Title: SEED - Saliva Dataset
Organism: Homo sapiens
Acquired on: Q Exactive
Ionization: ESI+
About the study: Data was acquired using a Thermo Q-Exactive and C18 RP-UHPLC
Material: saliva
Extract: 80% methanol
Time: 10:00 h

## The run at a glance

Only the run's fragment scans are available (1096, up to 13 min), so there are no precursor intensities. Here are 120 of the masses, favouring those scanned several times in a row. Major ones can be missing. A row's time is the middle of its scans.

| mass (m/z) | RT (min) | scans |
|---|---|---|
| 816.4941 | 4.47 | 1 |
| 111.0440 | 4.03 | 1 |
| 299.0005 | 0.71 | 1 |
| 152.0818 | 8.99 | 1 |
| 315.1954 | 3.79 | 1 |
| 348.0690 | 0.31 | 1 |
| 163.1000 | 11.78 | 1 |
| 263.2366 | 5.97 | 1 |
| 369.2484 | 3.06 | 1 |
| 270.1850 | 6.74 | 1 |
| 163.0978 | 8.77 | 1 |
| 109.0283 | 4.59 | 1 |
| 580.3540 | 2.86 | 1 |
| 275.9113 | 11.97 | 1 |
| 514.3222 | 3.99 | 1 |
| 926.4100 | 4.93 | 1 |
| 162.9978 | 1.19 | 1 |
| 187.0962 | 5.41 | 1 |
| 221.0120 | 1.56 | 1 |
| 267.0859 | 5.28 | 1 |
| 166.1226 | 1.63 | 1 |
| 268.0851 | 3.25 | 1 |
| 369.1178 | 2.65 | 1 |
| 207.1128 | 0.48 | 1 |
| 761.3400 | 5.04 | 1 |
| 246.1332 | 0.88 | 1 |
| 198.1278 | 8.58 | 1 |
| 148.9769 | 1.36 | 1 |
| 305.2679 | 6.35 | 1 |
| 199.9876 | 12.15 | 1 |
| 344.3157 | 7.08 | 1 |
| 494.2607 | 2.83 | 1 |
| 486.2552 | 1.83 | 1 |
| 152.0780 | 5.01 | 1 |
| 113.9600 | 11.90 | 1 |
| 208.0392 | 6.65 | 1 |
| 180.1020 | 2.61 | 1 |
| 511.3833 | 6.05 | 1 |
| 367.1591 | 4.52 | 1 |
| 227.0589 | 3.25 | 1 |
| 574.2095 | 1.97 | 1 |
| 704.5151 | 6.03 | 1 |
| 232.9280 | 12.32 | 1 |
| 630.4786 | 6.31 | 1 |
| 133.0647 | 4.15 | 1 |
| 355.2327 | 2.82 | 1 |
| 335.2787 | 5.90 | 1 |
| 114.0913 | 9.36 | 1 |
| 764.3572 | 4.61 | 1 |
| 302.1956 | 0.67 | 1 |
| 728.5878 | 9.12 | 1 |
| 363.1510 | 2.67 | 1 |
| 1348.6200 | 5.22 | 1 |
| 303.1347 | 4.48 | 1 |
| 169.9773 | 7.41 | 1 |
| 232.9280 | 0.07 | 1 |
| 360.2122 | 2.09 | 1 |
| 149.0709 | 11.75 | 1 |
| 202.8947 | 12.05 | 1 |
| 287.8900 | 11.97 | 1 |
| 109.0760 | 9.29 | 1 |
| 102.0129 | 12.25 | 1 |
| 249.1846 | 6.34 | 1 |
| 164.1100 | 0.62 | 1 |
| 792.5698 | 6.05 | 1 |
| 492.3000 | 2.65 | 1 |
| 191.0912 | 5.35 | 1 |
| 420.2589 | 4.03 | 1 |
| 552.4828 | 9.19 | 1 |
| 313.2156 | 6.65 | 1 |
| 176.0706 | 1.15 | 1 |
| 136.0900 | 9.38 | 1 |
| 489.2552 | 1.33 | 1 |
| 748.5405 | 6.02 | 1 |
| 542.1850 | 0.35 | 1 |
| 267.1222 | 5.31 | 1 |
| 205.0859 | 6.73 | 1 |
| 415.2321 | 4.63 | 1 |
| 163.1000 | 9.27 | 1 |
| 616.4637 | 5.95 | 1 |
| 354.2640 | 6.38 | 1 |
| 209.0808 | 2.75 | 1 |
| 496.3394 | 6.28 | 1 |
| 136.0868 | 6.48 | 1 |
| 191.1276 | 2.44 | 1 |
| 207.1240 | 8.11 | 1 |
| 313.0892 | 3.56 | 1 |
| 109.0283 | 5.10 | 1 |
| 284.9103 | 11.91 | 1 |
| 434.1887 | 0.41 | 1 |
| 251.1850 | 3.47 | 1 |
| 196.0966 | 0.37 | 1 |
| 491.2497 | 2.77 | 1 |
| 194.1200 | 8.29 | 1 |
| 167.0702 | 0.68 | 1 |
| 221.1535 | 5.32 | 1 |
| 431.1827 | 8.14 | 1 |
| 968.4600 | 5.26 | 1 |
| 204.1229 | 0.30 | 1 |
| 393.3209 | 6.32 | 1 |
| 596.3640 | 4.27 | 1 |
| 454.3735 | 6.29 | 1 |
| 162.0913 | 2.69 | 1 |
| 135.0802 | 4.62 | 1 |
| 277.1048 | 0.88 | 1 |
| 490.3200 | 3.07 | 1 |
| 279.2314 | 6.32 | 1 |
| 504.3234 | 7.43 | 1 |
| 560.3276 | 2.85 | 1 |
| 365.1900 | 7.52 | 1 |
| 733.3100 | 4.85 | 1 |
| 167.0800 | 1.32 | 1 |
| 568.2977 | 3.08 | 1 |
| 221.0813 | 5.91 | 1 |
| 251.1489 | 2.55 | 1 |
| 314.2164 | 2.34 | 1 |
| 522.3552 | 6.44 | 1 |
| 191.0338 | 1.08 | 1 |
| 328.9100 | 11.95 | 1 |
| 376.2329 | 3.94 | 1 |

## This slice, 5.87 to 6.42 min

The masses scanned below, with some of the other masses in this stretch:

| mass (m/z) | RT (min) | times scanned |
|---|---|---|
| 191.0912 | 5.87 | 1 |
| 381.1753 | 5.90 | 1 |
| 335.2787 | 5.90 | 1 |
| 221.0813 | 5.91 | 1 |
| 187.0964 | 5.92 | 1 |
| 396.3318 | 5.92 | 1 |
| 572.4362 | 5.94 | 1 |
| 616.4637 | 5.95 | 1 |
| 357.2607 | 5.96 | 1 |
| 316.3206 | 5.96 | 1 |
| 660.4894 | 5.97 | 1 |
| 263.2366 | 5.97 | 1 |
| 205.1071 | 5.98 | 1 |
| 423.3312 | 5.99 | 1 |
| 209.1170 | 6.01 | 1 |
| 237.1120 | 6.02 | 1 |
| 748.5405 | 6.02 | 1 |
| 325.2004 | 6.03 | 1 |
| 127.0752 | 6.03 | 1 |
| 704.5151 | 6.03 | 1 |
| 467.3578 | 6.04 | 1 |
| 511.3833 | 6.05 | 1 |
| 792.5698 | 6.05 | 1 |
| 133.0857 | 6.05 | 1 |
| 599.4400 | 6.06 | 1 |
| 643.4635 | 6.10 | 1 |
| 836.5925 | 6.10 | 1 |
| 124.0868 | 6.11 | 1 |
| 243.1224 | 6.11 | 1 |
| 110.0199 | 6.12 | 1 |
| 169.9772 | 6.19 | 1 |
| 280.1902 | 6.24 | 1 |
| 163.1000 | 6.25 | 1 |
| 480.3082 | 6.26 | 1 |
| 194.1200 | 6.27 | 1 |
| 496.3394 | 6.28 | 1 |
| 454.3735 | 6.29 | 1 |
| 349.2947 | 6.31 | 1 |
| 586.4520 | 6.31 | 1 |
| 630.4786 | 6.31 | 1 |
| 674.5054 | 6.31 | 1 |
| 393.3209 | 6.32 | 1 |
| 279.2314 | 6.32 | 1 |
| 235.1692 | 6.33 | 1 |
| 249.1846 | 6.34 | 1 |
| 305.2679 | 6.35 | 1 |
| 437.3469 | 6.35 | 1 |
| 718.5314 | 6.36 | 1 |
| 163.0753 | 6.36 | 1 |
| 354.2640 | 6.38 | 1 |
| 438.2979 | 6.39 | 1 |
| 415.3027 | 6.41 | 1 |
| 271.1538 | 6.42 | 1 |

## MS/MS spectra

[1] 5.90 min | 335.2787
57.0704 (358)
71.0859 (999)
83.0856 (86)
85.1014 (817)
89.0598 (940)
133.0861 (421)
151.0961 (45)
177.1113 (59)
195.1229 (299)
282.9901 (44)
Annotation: Tentatively 2-[2-[2-(2-decoxyethoxy)ethoxy]ethoxy]ethanol, CCCCCCCCCCOCCOCCOCCOCCO or a related isomer (C18H38O5, [M+H]+). (p = 0.69).
Peak assignments: 57.0704 C4H9+; 71.0859 C5H11+; 83.0856 C6H11+; 85.1014 C6H13+; 151.0961 C6H15O4+; 195.1229 C8H19O5+

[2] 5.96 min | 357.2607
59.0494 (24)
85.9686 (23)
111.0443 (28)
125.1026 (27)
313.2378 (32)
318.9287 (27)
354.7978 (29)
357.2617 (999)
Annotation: Comes out with scan 1, and the two masses fit one molecule, C18H38O5, as [M+H]+ there and [M+Na]+ here. The ion is then C18H38NaO5+.

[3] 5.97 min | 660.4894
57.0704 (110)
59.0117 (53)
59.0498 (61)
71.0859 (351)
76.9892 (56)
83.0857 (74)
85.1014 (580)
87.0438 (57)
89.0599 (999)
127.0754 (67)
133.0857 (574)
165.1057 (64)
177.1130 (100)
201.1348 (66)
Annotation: Tentatively CCCCCCCCCCOCCOCCOCCOCCOCCOCCOCCOCCOCCOCCOCCO or a related isomer (C32H66O12, [M+NH4]+). (p = 0.59). Class: Organooxygen compounds.
Peak assignments: 57.0704 C4H9+; 59.0498 C3H7O+; 71.0859 C5H11+; 83.0857 C6H11+; 85.1014 C6H13+; 87.0438 C4H7O2+; 89.0599 C4H9O2+; 127.0754 C7H11O2+; 133.0857 C6H13O3+; 177.1130 C8H17O4+

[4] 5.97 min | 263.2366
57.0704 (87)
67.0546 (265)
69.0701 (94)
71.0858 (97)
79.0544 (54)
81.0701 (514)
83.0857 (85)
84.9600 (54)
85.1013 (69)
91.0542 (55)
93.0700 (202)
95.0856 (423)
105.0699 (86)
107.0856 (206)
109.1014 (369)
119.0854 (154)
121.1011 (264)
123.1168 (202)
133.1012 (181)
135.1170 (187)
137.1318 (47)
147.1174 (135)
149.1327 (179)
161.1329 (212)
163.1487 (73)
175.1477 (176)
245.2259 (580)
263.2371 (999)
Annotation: The ion is C18H31O+. (p = 1.00).
Peak assignments: 57.0704 C4H9+; 67.0546 C5H7+; 69.0701 C5H9+; 71.0858 C5H11+; 79.0544 C6H7+; 81.0701 C6H9+; 83.0857 C6H11+; 85.1013 C6H13+; 91.0542 C7H7+; 93.0700 C7H9+; 95.0856 C7H11+; 105.0699 C8H9+; 107.0856 C8H11+; 109.1014 C8H13+; 119.0854 C9H11+; 121.1011 C9H13+; 123.1168 C9H15+; 133.1012 C10H13+; 135.1170 C10H15+; 137.1318 C10H17+; 147.1174 C11H15+; 149.1327 C11H17+; 161.1329 C12H17+; 163.1487 C12H19+; 175.1477 C13H19+ (loss of C5H12O); 245.2259 C18H29+ (loss of H2O); 263.2371 precursor

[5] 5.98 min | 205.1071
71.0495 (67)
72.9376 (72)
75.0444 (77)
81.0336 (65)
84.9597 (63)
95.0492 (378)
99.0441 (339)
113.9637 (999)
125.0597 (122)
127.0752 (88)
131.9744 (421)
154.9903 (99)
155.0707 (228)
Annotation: The ion is C9H17O5+. A better scan would help confirm this. Some main peaks are unassigned, so the spectrum may be mixed.

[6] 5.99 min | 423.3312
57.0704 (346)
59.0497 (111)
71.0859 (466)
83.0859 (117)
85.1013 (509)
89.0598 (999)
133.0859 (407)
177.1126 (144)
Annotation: Tentatively CCCCCCCCCCOCCOCCOCCOCCOCCOCCO or a related isomer (C22H46O7, [M+H]+). (p = 0.60).
Peak assignments: 57.0704 C4H9+; 59.0497 C3H7O+; 71.0859 C5H11+; 83.0859 C6H11+; 85.1013 C6H13+; 89.0598 C4H9O2+; 133.0859 C6H13O3+; 177.1126 C8H17O4+

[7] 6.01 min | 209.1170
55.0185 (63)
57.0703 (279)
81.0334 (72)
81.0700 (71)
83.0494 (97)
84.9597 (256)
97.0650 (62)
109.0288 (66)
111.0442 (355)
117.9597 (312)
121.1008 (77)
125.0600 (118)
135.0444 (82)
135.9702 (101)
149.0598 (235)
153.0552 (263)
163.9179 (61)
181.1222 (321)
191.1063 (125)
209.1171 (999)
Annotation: The ion is C12H17O3+. (p = 1.00).
Peak assignments: 55.0185 C3H3O+; 57.0703 C4H9+; 81.0334 C5H5O+; 81.0700 C6H9+; 83.0494 C5H7O+; 97.0650 C6H9O+; 109.0288 C6H5O2+; 111.0442 C6H7O2+ (loss of C6H10O); 121.1008 C9H13+ (loss of C3H4O3); 125.0600 C7H9O2+ (loss of C5H8O); 135.0444 C8H7O2+ (loss of C4H10O); 149.0598 C9H9O2+ (loss of C3H8O); 153.0552 C8H9O3+ (loss of C4H8); 181.1222 C11H17O2+ (loss of CO); 191.1063 C12H15O2+ (loss of H2O); 209.1171 precursor

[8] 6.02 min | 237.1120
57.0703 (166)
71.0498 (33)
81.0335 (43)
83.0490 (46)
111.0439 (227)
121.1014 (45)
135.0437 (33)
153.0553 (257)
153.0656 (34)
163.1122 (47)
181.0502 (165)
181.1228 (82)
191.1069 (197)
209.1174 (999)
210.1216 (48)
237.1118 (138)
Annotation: The ion is C13H17O4+. (p = 0.99).
Peak assignments: 57.0703 C4H9+; 81.0335 C5H5O+; 83.0490 C5H7O+; 111.0439 C6H7O2+; 121.1014 C9H13+; 153.0553 C8H9O3+ (loss of C5H8O); 163.1122 C11H15O+ (loss of C2H2O3); 181.0502 C9H9O4+ (loss of C4H8); 181.1228 C11H17O2+ (loss of C2O2); 191.1069 C12H15O2+ (loss of CH2O2); 209.1174 C12H17O3+ (loss of CO); 237.1118 precursor

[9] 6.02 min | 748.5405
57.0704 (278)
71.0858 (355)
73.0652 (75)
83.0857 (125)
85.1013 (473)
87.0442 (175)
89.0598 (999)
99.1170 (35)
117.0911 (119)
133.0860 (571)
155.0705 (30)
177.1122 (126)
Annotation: Tentatively CCCCCCCCCCOCCOCCOCCOCCOCCOCCOCCOCCOCCOCCOCCOCCOCCO or a related isomer (C36H74O14, [M+NH4]+). (p = 0.61). Class: Organooxygen compounds.
Peak assignments: 57.0704 C4H9+; 71.0858 C5H11+; 73.0652 C4H9O+; 83.0857 C6H11+; 85.1013 C6H13+; 87.0442 C4H7O2+; 89.0598 C4H9O2+; 117.0911 C6H13O2+; 133.0860 C6H13O3+; 177.1122 C8H17O4+

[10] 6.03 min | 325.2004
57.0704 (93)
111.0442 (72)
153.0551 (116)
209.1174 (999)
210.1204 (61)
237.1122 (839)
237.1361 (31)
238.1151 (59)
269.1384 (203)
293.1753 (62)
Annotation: Likely formula C18H28O5 ([M+H]+, ion C18H29O5+). (p = 0.83).
Peak assignments: 57.0704 C4H9+; 111.0442 C6H7O2+; 153.0551 C8H9O3+; 209.1174 C12H17O3+; 237.1122 C13H17O4+ (loss of C5H12O); 269.1384 C14H21O5+ (loss of C4H8); 293.1753 C17H25O4+ (loss of CH4O)

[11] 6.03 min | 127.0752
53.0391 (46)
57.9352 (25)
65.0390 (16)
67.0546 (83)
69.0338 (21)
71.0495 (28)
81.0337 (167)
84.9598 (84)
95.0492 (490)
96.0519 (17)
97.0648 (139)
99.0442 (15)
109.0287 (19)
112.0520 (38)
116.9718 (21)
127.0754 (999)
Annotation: Likely formula C7H10O2 ([M+H]+, ion C7H11O2+). (p = 0.75).
Peak assignments: 53.0391 C4H5+ (loss of C3H6O2); 67.0546 C5H7+ (loss of C2H4O2); 69.0338 C4H5O+ (loss of C3H6O); 71.0495 C4H7O+ (loss of C3H4O); 81.0337 C5H5O+ (loss of C2H6O); 95.0492 C6H7O+ (loss of CH4O); 97.0648 C6H9O+ (loss of CH2O); 127.0754 precursor

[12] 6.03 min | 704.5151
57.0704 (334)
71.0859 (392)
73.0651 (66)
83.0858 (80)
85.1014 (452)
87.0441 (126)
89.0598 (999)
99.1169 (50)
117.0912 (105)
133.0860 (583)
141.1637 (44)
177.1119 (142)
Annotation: Tentatively CCCCCCCCCCOCCOCCOCCOCCOCCOCCOCCOCCOCCOCCOCCOCCO or a related isomer (C34H70O13, [M+NH4]+). (p = 0.58). Class: Organooxygen compounds.
Peak assignments: 57.0704 C4H9+; 71.0859 C5H11+; 73.0651 C4H9O+; 83.0858 C6H11+; 85.1014 C6H13+; 87.0441 C4H7O2+; 89.0598 C4H9O2+; 99.1169 C7H15+; 117.0912 C6H13O2+; 133.0860 C6H13O3+; 141.1637 C10H21+; 177.1119 C8H17O4+

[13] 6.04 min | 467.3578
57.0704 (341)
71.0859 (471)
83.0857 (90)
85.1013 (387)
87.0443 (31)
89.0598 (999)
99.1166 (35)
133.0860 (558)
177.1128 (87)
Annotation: Tentatively CCCCCCCCCCOCCOCCOCCOCCOCCOCCOCCO or a related isomer (C24H50O8, [M+H]+). (p = 0.56).
Peak assignments: 57.0704 C4H9+; 71.0859 C5H11+; 83.0857 C6H11+; 85.1013 C6H13+; 89.0598 C4H9O2+; 133.0860 C6H13O3+; 177.1128 C8H17O4+

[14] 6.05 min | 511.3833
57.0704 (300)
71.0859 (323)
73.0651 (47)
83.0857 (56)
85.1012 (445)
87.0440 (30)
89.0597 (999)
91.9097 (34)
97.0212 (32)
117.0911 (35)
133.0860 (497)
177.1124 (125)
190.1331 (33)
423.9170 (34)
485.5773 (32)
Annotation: Tentatively CCCCCCCCCCOCCOCCOCCOCCOCCOCCOCCOCCO or a related isomer (C26H54O9, [M+H]+). (p = 0.62).
Peak assignments: 57.0704 C4H9+; 71.0859 C5H11+; 73.0651 C4H9O+; 83.0857 C6H11+; 85.1012 C6H13+; 89.0597 C4H9O2+; 133.0860 C6H13O3+; 177.1124 C8H17O4+

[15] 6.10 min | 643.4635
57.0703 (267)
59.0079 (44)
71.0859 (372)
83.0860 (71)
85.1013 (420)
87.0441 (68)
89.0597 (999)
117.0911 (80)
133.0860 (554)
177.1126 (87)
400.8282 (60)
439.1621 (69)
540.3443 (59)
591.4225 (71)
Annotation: Likely formula C32H66O12 ([M+H]+, ion C32H67O12+). (p = 0.97).
Peak assignments: 57.0703 C4H9+; 71.0859 C5H11+; 83.0860 C6H11+; 85.1013 C6H13+; 87.0441 C4H7O2+; 89.0597 C4H9O2+; 117.0911 C6H13O2+; 133.0860 C6H13O3+; 177.1126 C8H17O4+
Chance of each structure for C32H66O12 [M+H]+: CCCCCCCCCCOCCOCCOCCOCCOCCOCCOCCOCCOCCOCCOCCO (49%); other (51%)

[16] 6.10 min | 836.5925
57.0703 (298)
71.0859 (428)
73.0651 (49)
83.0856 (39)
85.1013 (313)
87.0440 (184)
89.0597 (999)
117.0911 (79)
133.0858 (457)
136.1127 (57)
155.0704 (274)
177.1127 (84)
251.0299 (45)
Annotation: Likely formula C40H82O16 ([M+NH4]+, ion C40H86NO16+). (p = 0.92).
Peak assignments: 57.0703 C4H9+; 71.0859 C5H11+; 73.0651 C4H9O+; 85.1013 C6H13+; 87.0440 C4H7O2+; 89.0597 C4H9O2+; 117.0911 C6H13O2+; 133.0858 C6H13O3+; 155.0704 C8H11O3+; 177.1127 C8H17O4+
Chance of each structure for C40H82O16 [M+NH4]+: CCCCCCCCCCOCCOCCOCCOCCOCCOCCOCCOCCOCCOCCOCCOCCOCCOCCOCCO (48%); other (52%)

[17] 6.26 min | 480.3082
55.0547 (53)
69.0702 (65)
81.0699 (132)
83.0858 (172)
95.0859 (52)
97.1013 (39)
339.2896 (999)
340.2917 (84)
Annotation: lysophosphatidylethanolamine; LPE 18:1; C23H46NO7P; [M+H]+. The chain is known only by its carbons and double bonds.
Peak assignments: 55.0547 C4H7+; 69.0702 C5H9+; 81.0699 C6H9+; 83.0858 C6H11+; 95.0859 C7H11+; 339.2896 C21H39O3+

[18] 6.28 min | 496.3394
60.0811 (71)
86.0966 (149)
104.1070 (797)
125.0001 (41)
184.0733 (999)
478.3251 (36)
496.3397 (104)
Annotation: Level 3: LPC 16:0 | C24H50NO7P | [M+H]+.
Peak assignments: 60.0811 C3H10N+; 86.0966 C5H12N+; 104.1070 C5H14NO+; 125.0001 C2H6O4P+; 184.0733 C5H15NO4P+; 496.3397 precursor

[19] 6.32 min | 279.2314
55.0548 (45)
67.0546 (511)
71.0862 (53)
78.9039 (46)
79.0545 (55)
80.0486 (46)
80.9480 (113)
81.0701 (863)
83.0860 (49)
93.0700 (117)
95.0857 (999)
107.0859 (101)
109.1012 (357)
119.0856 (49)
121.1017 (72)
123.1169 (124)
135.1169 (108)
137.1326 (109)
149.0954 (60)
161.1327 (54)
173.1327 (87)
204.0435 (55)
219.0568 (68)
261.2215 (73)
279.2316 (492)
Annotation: The ion is C18H31O2+. (p = 1.00).
Peak assignments: 55.0548 C4H7+; 67.0546 C5H7+; 71.0862 C5H11+; 79.0545 C6H7+; 81.0701 C6H9+; 83.0860 C6H11+; 93.0700 C7H9+; 95.0857 C7H11+; 107.0859 C8H11+; 109.1012 C8H13+; 119.0856 C9H11+; 121.1017 C9H13+; 123.1169 C9H15+; 135.1169 C10H15+; 137.1326 C10H17+; 149.0954 C10H13O+; 161.1327 C12H17+; 261.2215 C18H29O+ (loss of H2O); 279.2316 precursor

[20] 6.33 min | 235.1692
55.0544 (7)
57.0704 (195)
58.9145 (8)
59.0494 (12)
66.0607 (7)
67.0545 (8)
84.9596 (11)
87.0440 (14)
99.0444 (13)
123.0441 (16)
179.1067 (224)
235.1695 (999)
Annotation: The ion is C15H23O2+. (p = 1.00).
Peak assignments: 57.0704 C4H9+; 59.0494 C3H7O+; 87.0440 C4H7O2+; 99.0444 C5H7O2+; 123.0441 C7H7O2+; 179.1067 C11H15O2+ (loss of C4H8); 235.1695 precursor

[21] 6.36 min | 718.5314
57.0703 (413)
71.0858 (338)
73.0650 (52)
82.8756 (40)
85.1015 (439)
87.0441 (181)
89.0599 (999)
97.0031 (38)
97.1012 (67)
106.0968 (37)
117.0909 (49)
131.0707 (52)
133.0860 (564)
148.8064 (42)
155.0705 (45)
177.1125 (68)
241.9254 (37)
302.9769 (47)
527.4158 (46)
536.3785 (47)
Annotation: Likely formula C35H72O13 ([M+NH4]+, ion C35H76NO13+). (p = 0.97). Class: Organooxygen compounds.
Peak assignments: 57.0703 C4H9+; 71.0858 C5H11+; 73.0650 C4H9O+; 85.1015 C6H13+; 87.0441 C4H7O2+; 89.0599 C4H9O2+; 97.1012 C7H13+; 117.0909 C6H13O2+; 131.0707 C6H11O3+; 133.0860 C6H13O3+; 155.0705 C8H11O3+; 177.1125 C8H17O4+
Chance of each structure for C35H72O13 [M+NH4]+: CCCCCCCCCCCOCCOCCOCCOCCOCCOCCOCCOCCOCCOCCOCCOCCO (48%); other (52%)

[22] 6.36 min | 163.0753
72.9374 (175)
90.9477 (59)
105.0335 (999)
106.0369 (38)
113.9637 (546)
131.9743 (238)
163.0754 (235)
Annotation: The ion is C10H11O2+. (p = 0.92).
Peak assignments: 105.0335 C7H5O+ (loss of C3H6O); 163.0754 precursor

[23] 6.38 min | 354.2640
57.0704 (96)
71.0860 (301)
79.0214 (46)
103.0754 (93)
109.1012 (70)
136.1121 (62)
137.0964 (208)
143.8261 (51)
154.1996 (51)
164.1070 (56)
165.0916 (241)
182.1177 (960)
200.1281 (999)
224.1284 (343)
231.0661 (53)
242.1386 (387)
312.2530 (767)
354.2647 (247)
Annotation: The ion is C20H36NO4+. (p = 1.00).
Peak assignments: 57.0704 C4H9+; 71.0860 C5H11+; 103.0754 C5H11O2+; 109.1012 C8H13+; 136.1121 C9H14N+; 137.0964 C9H13O+; 164.1070 C10H14NO+; 165.0916 C10H13O2+; 182.1177 C10H16NO2+; 200.1281 C10H18NO3+; 224.1284 C12H18NO3+; 242.1386 C12H20NO4+; 312.2530 C18H34NO3+ (loss of C2H2O); 354.2647 precursor

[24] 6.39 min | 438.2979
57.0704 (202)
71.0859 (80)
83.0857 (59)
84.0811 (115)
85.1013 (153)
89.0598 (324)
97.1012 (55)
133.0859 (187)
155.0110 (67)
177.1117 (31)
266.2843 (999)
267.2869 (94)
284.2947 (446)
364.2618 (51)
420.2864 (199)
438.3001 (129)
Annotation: C21H44NO6P, [M+H]+: LPE O-16:1 or an isomer (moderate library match).
Peak assignments: 83.0857 C6H11+; 84.0811 C5H10N+; 85.1013 C6H13+; 97.1012 C7H13+; 155.0110 C3H8O5P+; 266.2843 C18H36N+; 284.2947 C18H38NO+; 364.2618 C18H39NO4P+ (loss of C3H6O2); 438.3001 precursor

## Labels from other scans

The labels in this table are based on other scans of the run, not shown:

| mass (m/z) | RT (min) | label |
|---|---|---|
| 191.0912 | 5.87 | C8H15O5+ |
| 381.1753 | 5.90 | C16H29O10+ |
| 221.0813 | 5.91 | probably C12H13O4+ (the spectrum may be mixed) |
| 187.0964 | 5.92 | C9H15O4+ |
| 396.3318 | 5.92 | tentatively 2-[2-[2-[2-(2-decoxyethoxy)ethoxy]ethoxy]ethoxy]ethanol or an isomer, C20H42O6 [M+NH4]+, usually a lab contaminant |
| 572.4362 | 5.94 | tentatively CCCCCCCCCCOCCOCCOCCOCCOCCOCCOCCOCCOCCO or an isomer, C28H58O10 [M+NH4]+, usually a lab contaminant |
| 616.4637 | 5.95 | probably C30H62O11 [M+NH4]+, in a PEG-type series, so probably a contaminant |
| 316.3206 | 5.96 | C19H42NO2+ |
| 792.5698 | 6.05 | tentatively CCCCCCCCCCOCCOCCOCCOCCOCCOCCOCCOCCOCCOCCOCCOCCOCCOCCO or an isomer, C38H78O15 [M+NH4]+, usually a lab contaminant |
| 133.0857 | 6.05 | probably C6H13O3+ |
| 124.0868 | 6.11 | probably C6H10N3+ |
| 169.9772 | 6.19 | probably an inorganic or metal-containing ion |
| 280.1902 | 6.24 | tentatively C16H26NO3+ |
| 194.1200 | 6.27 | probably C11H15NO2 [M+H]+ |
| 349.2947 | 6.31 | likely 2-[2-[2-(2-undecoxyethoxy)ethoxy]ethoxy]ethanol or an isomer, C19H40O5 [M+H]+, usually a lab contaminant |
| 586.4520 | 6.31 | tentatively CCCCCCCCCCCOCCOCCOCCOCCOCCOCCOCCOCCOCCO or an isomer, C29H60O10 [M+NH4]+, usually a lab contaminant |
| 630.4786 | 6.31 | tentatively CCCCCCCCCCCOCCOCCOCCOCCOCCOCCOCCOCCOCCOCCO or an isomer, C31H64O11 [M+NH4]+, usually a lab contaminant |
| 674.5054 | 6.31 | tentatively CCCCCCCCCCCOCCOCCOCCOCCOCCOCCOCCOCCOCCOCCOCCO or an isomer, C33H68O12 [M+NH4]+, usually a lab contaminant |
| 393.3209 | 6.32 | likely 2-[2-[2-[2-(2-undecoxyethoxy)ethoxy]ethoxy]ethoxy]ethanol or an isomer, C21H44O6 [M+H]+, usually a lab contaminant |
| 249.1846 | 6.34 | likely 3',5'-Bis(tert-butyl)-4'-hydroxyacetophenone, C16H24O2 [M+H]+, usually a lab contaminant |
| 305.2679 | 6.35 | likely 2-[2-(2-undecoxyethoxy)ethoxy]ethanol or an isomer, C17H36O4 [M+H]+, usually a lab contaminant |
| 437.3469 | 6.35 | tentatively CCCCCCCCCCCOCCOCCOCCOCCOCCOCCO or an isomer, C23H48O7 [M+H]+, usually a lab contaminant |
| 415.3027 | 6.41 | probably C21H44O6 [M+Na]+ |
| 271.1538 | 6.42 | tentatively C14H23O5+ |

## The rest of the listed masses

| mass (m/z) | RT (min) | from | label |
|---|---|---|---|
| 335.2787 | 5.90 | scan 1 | tentatively 2-[2-[2-(2-decoxyethoxy)ethoxy]ethoxy]ethanol or an isomer, C18H38O5 [M+H]+, usually a lab contaminant |
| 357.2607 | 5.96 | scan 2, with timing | probably [M+Na]+ of the molecule that gives 335.2787 (C18H38O5), usually a lab contaminant |
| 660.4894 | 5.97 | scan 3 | tentatively CCCCCCCCCCOCCOCCOCCOCCOCCOCCOCCOCCOCCOCCOCCO or an isomer, C32H66O12 [M+NH4]+, usually a lab contaminant |
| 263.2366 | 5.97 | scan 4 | C18H31O+ |
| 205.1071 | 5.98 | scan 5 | probably C9H17O5+ (the spectrum may be mixed) |
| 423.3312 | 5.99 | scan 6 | tentatively CCCCCCCCCCOCCOCCOCCOCCOCCOCCO or an isomer, C22H46O7 [M+H]+, usually a lab contaminant |
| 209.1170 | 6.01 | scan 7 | C12H17O3+ |
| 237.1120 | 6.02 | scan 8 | C13H17O4+ |
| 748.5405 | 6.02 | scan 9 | tentatively CCCCCCCCCCOCCOCCOCCOCCOCCOCCOCCOCCOCCOCCOCCOCCOCCO or an isomer, C36H74O14 [M+NH4]+, usually a lab contaminant |
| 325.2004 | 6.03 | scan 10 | probably C18H28O5 [M+H]+ |
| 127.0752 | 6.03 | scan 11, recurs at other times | probably C7H10O2 [M+H]+ (perhaps background, or a peak's tail) |
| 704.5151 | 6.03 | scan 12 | tentatively CCCCCCCCCCOCCOCCOCCOCCOCCOCCOCCOCCOCCOCCOCCOCCO or an isomer, C34H70O13 [M+NH4]+, usually a lab contaminant |
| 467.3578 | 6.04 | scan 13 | tentatively CCCCCCCCCCOCCOCCOCCOCCOCCOCCOCCO or an isomer, C24H50O8 [M+H]+, usually a lab contaminant |
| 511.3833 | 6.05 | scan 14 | tentatively CCCCCCCCCCOCCOCCOCCOCCOCCOCCOCCOCCO or an isomer, C26H54O9 [M+H]+, usually a lab contaminant |
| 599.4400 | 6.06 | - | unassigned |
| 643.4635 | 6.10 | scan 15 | probably C32H66O12 [M+H]+ |
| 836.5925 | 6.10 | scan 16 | probably C40H82O16 [M+NH4]+ |
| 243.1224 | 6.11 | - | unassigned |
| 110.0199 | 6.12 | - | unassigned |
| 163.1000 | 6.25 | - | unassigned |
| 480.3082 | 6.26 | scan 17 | LPE 18:1, C23H46NO7P [M+H]+ |
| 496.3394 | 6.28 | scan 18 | LPC 16:0, C24H50NO7P [M+H]+ |
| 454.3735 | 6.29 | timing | probably [M+NH4]+ of the molecule that gives 437.3469 (tentatively CCCCCCCCCCCOCCOCCOCCOCCOCCOCCO or an isomer), usually a lab contaminant |
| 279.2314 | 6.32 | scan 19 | C18H31O2+ |
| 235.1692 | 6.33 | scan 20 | C15H23O2+ |
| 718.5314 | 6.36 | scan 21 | probably C35H72O13 [M+NH4]+, in a PEG-type series, so probably a contaminant |
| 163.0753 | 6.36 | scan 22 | C10H11O2+ |
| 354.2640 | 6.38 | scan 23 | C20H36NO4+ |
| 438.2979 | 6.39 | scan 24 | tentatively LPE O-16:1 or an isomer, C21H44NO6P [M+H]+ |

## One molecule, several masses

- At 5.90 min, 2 masses probably come from one molecule, tentatively 2-[2-[2-(2-decoxyethoxy)ethoxy]ethoxy]ethanol or an isomer (C18H38O5), usually a lab contaminant: 335.2787 [M+H]+ and 357.2607 [M+Na]+.
- At 6.35 min, 2 masses probably come from one molecule, tentatively CCCCCCCCCCCOCCOCCOCCOCCOCCOCCO or an isomer (C23H48O7), usually a lab contaminant: 437.3469 [M+H]+ and 454.3735 [M+NH4]+.